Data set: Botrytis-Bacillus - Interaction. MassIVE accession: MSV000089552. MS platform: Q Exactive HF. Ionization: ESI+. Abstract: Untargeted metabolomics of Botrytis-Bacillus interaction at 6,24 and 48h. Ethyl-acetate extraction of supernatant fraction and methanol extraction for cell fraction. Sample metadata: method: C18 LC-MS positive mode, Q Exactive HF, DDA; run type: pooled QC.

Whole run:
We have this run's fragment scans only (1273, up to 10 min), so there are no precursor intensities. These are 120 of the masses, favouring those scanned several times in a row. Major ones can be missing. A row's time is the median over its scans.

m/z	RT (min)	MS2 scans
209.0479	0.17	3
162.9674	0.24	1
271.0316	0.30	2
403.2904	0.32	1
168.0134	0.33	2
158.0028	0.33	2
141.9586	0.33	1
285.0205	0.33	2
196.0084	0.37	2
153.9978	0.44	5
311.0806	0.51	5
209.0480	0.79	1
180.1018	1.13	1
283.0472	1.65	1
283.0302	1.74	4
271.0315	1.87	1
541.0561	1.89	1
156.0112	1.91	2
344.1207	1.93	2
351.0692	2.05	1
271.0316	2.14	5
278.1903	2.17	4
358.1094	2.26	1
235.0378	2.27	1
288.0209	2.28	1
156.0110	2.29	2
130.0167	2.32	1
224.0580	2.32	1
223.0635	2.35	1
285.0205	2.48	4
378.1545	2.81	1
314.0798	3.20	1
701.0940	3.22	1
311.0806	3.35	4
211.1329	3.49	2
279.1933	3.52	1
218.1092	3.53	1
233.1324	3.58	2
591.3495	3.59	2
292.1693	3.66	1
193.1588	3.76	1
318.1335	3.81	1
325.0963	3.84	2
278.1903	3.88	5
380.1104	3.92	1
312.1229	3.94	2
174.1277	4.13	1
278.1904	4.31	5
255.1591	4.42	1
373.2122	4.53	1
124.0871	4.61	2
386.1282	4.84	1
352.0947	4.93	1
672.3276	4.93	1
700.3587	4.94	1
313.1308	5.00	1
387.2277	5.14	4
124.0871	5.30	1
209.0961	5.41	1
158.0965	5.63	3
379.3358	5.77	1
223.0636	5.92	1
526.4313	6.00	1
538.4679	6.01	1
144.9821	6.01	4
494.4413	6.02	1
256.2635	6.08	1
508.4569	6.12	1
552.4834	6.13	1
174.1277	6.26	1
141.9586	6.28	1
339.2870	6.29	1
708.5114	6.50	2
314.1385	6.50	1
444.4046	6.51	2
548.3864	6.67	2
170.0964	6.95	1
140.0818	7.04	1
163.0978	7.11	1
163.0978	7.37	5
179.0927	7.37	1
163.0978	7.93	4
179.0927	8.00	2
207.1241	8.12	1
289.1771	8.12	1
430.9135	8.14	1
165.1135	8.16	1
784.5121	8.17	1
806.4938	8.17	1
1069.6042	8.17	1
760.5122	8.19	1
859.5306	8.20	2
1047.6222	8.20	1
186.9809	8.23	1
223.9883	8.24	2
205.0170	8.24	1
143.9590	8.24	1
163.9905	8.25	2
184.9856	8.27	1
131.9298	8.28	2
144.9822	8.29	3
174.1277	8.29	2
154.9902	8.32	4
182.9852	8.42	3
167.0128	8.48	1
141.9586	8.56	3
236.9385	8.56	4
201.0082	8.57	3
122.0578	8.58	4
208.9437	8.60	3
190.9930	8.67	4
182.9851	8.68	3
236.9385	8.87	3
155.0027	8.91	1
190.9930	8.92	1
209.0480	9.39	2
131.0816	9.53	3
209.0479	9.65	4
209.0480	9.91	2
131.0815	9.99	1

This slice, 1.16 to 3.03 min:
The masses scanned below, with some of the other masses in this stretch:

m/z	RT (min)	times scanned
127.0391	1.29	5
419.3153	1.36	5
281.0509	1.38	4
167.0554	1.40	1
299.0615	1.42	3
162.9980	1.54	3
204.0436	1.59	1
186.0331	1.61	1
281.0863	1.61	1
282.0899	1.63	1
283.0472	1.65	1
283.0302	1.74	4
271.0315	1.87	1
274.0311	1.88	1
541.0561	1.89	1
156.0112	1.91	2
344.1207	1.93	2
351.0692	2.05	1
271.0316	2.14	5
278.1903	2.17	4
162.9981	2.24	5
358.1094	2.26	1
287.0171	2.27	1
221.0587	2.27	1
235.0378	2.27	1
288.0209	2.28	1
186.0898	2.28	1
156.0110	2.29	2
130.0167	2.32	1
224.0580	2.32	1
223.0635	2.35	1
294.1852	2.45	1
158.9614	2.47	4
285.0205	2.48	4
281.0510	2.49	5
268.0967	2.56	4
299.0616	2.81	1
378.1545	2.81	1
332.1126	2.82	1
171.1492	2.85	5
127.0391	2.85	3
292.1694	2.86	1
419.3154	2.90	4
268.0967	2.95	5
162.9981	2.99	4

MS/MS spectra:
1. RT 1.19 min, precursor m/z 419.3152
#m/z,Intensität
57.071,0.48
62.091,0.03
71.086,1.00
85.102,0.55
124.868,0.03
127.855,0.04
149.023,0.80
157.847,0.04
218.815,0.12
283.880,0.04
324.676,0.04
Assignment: C26H43O4+; most likely C26H42O4 as [M+H]+. No structure assigned. (p = 0.97). Likely class: Benzene and substituted derivatives.
Peaks: m/z 149.023 C8H5O3+; m/z 85.102 C6H13+; m/z 71.086 C5H11+; m/z 57.071 C4H9+

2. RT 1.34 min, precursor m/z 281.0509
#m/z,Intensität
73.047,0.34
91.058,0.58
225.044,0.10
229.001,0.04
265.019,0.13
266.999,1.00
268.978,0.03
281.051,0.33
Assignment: Likely siloxane background ion. (p = 0.95)

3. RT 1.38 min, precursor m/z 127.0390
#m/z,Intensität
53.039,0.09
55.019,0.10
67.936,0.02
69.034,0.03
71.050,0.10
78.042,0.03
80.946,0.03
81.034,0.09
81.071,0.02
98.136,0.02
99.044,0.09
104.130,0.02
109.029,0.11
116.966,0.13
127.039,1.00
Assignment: The ion is C6H7O3+. (p = 1.00).
Peaks: m/z 127.039 C6H7O3+ (precursor); m/z 109.029 C6H5O2+ (loss of H2O); m/z 99.044 C5H7O2+ (loss of CO); m/z 81.034 C5H5O+ (loss of CH2O2); m/z 71.050 C4H7O+ (loss of C2O2); m/z 69.034 C4H5O+ (loss of C2H2O2); m/z 55.019 C3H3O+ (loss of C3H4O2); m/z 53.039 C4H5+ (loss of C2H2O3)

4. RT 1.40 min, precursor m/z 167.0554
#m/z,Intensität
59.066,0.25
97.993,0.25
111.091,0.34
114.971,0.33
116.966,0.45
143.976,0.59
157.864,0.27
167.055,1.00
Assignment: Likely inorganic or metal-containing ion. This scan alone may not settle the call. (p = 0.78)

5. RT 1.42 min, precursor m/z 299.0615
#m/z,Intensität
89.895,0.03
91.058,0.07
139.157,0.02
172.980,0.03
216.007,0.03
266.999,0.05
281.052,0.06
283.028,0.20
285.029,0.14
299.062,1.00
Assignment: Likely metal adduct ion. (p = 0.52)

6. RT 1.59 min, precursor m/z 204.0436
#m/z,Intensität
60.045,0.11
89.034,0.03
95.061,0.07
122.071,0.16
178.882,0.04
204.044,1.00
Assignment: C6H10N3O3S+; most likely C6H9N3O3S as [M+H]+. No structure assigned. (p = 0.70).
Peaks: m/z 204.044 C6H10N3O3S+ (precursor); m/z 122.071 C6H8N3+ (loss of H2O3S); m/z 95.061 C5H7N2+; m/z 89.034 C2H5N2O2+; m/z 60.045 C2H6NO+

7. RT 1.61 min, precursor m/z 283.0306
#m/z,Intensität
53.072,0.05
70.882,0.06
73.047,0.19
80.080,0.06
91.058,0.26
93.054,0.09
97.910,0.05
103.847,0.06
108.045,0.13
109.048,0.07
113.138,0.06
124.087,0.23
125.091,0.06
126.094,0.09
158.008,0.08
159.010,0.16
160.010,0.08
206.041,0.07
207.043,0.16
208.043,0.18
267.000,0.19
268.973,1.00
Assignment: Likely inorganic or metal-containing ion. This scan alone may not settle the call. (p = 0.78)

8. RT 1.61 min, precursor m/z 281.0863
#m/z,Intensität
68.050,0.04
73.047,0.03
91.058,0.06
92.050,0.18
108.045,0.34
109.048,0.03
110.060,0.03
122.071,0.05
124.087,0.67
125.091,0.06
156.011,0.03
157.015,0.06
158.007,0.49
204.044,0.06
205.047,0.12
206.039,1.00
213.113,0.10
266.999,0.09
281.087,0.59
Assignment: Fragments with one fitting formula: 124.087 C6H10N3+, 122.071 C6H8N3+.

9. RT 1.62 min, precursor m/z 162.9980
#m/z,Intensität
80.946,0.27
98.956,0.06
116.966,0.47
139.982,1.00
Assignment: Likely inorganic or metal-containing ion. (p = 0.80)

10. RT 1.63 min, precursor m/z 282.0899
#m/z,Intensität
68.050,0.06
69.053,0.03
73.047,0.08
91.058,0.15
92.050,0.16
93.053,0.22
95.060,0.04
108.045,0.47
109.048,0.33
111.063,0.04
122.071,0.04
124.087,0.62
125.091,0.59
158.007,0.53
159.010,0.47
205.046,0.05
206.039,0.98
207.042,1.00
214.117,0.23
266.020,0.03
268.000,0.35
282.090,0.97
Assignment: Fragments with one fitting formula: 124.087 C6H10N3+, 108.045 C6H6NO+, 92.050 C6H6N+, 68.050 C4H6N+.

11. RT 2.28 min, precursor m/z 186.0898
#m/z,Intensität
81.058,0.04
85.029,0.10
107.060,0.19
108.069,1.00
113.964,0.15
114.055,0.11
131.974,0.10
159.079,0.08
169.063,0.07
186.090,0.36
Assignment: Unassigned.

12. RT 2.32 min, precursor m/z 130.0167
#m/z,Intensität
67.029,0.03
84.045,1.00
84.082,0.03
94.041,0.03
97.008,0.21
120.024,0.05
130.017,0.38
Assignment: C4H5ClN3+; most likely C4H4ClN3 as [M+H]+. No structure assigned. Much of the strong signal is not assigned to this ion.

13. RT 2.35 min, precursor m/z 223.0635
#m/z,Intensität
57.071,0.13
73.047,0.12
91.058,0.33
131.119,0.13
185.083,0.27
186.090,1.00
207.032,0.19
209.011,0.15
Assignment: Likely siloxane background ion. This scan alone may not settle the call. (p = 0.93)

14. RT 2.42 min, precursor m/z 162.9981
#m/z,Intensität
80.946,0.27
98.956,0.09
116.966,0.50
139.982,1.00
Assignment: Likely inorganic or metal-containing ion. (p = 0.80)

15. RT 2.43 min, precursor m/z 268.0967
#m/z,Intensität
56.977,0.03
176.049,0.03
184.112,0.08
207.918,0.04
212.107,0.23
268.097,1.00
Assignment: The ion is C16H14NO3+. (p = 0.92).
Peaks: m/z 268.097 C16H14NO3+ (precursor); m/z 212.107 C14H14NO+ (loss of C2O2); m/z 184.112 C13H14N+ (loss of C3O3)

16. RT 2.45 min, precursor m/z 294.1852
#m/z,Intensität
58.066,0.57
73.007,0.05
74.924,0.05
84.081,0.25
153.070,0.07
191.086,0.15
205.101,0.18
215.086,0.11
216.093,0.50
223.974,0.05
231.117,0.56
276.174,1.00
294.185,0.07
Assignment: [M+H]+ of C20H23NO, probably E-10-Hydroxyamitriptyline, CN(C)CCC=C1c2ccccc2CC(O)c2ccccc21. (p = 0.71). Likely class: Dibenzocycloheptenes.
Ranked candidates for C20H23NO [M+H]+: E-10-Hydroxyamitriptyline, CN(C)CCC=C1c2ccccc2CC(O)c2ccccc21: 71%; CN(C)CCCC1(O)c2ccccc2C=Cc2ccccc21: 5%; other: 24%
Peaks: m/z 294.185 C20H24NO+ (precursor); m/z 276.174 C20H22N+ (loss of H2O); m/z 231.117 C18H15+; m/z 216.093 C17H12+•; m/z 205.101 C16H13+ (loss of C4H11NO); m/z 191.086 C15H11+; m/z 153.070 C12H9+; m/z 84.081 C5H10N+; m/z 58.066 C3H8N+ dimethyliminium

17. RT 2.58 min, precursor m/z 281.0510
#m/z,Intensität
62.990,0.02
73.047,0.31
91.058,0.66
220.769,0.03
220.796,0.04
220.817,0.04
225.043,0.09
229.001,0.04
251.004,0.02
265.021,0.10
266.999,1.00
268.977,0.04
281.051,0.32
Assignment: Likely siloxane background ion. (p = 0.95)

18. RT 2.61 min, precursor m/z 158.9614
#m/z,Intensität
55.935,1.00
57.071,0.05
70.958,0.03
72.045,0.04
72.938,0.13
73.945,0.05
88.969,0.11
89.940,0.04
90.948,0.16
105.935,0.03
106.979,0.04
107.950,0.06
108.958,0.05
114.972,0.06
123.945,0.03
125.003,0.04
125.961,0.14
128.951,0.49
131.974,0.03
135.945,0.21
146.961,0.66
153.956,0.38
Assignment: Likely salt cluster ion. (p = 0.80)

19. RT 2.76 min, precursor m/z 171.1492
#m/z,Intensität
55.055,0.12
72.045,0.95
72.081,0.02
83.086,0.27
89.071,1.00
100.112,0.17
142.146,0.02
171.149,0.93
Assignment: C9H19N2O+; most likely C9H18N2O as [M+H]+. No structure assigned. (p = 0.89).
Ranked candidates for C9H18N2O [M+H]+: 3-Cyclohexyl-1,1-dimethylurea, CN(C)C(=O)NC1CCCCC1: 28%; other: 72%
Peaks: m/z 171.149 C9H19N2O+ (precursor); m/z 100.112 C6H14N+ (loss of C3H5NO); m/z 89.071 C3H9N2O+ (loss of C6H10); m/z 83.086 C6H11+ (loss of C3H8N2O); m/z 72.045 C3H6NO+ (loss of C6H13N); m/z 55.055 C4H7+

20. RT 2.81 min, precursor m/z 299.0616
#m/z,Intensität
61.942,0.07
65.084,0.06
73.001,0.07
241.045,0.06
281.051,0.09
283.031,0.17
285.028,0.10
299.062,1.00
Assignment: Ion formula probably C12H16N2O3PS+. This scan alone may not settle the call. (p = 0.70).
Ranked candidates for C12H15N2O3PS [M+H]+: Quinalphos, CCOP(=S)(OCC)Oc1cnc2ccccc2n1: 30%; other: 70%
Peaks: m/z 299.062 C12H16N2O3PS+ (precursor); m/z 283.031 C11H12N2O3PS+ (loss of CH4)

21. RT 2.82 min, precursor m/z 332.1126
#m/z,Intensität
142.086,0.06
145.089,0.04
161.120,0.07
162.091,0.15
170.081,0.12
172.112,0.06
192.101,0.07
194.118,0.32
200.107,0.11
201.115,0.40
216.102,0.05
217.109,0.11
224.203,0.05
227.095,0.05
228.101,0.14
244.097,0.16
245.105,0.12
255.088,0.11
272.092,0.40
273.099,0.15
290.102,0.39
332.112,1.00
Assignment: Ion formula probably C17H18NO6+. (p = 0.78).
Peaks: m/z 332.112 C17H18NO6+ (precursor); m/z 290.102 C15H16NO5+ (loss of C2H2O); m/z 272.092 C15H14NO4+ (loss of C2H4O2); m/z 245.105 C14H15NO3+•; m/z 244.097 C14H14NO3+ (loss of C3H4O3); m/z 227.095 C14H13NO2+•; m/z 217.109 C13H15NO2+•; m/z 216.102 C13H14NO2+; m/z 201.115 C13H15NO+•; m/z 200.107 C13H14NO+; m/z 192.101 C11H14NO2+; m/z 172.112 C12H14N+; m/z 170.081 C8H12NO3+; m/z 162.091 C10H12NO+; m/z 161.120 C11H15N+•; m/z 142.086 C7H12NO2+

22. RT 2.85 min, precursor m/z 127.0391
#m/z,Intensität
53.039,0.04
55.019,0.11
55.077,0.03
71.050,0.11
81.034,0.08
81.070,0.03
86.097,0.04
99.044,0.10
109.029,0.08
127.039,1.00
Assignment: Losses from the precursor: H2O to 109.029, CO to 99.044, CH2O2 to 81.034, C2H2O3 to 53.039. Fragments with one fitting formula: 109.029 C6H5O2+, 99.044 C5H7O2+, 81.034 C5H5O+, 71.050 C4H7O+.

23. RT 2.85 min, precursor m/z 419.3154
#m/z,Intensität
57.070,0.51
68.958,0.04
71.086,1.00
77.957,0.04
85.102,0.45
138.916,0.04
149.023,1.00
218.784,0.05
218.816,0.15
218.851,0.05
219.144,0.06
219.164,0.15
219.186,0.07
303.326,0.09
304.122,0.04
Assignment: C26H43O4+; most likely C26H42O4 as [M+H]+. No structure assigned. (p = 0.96). Likely class: Benzene and substituted derivatives.
Peaks: m/z 149.023 C8H5O3+; m/z 85.102 C6H13+; m/z 71.086 C5H11+; m/z 57.070 C4H9+

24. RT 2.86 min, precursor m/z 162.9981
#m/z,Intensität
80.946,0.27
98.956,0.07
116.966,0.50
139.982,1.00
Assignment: Likely inorganic or metal-containing ion. (p = 0.80)

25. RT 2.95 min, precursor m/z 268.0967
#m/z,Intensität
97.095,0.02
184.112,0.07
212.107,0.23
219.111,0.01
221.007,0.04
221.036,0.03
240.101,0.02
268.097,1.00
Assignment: The ion is C16H14NO3+. (p = 1.00). Likely class: Coumarins and derivatives.
Peaks: m/z 268.097 C16H14NO3+ (precursor); m/z 212.107 C14H14NO+ (loss of C2O2); m/z 184.112 C13H14N+ (loss of C3O3)

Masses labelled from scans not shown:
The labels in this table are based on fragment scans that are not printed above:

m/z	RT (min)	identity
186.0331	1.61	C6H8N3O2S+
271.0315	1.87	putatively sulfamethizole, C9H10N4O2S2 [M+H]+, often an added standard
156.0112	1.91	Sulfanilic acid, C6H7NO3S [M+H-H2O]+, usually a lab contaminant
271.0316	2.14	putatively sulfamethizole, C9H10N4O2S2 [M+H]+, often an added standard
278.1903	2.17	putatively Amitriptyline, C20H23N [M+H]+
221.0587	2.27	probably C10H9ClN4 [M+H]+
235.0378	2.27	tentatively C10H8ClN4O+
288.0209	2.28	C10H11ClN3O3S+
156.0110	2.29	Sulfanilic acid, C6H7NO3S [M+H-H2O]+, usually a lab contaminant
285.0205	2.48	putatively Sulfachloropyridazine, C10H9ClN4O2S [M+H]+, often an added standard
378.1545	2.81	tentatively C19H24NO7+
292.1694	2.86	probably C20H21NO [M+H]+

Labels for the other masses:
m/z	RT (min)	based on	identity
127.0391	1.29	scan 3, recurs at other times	C6H7O3+ (perhaps background, or a peak's tail)
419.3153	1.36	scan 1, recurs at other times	probably C26H42O4 [M+H]+ (perhaps background, or a peak's tail)
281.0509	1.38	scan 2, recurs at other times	probably a siloxane background ion (perhaps background, or a peak's tail)
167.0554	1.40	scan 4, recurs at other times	probably an inorganic or metal-containing ion (perhaps background, or a peak's tail)
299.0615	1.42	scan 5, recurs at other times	probably a metal adduct ion (perhaps background, or a peak's tail)
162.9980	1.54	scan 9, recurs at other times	probably an inorganic or metal-containing ion (perhaps background, or a peak's tail)
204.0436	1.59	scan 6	probably C6H9N3O3S [M+H]+
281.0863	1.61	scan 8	unassigned
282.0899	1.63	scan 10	unassigned
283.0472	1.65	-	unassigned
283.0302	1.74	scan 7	probably an inorganic or metal-containing ion
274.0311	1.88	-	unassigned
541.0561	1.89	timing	probably [2M+H]+ of the molecule that gives 271.0315 (putatively sulfamethizole), often an added standard
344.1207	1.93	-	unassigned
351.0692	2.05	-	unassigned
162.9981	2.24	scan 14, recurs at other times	probably an inorganic or metal-containing ion (perhaps background, or a peak's tail)
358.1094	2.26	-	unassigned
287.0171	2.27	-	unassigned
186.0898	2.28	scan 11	unassigned
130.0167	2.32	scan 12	probably C4H4ClN3 [M+H]+ (the spectrum may be mixed)
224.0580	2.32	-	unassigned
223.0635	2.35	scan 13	probably a siloxane background ion
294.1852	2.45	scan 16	likely E-10-Hydroxyamitriptyline, C20H23NO [M+H]+
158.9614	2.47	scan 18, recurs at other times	probably a salt cluster ion (perhaps background, or a peak's tail)
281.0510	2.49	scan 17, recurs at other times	probably a siloxane background ion (perhaps background, or a peak's tail)
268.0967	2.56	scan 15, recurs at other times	C16H14NO3+ (perhaps background, or a peak's tail)
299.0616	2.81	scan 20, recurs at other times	tentatively C12H16N2O3PS+ (perhaps background, or a peak's tail)
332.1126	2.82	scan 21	tentatively C17H18NO6+
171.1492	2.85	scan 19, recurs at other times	probably C9H18N2O [M+H]+ (perhaps background, or a peak's tail)
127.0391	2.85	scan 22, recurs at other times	unassigned (perhaps background, or a peak's tail)
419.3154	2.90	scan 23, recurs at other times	probably C26H42O4 [M+H]+ (perhaps background, or a peak's tail)
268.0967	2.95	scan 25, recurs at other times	C16H14NO3+ (perhaps background, or a peak's tail)
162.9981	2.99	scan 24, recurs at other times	probably an inorganic or metal-containing ion (perhaps background, or a peak's tail)

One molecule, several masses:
- At 1.87 min, 2 masses probably come from one molecule, putatively sulfamethizole (C9H10N4O2S2), often an added standard: 271.0315 [M+H]+ and 541.0561 [2M+H]+.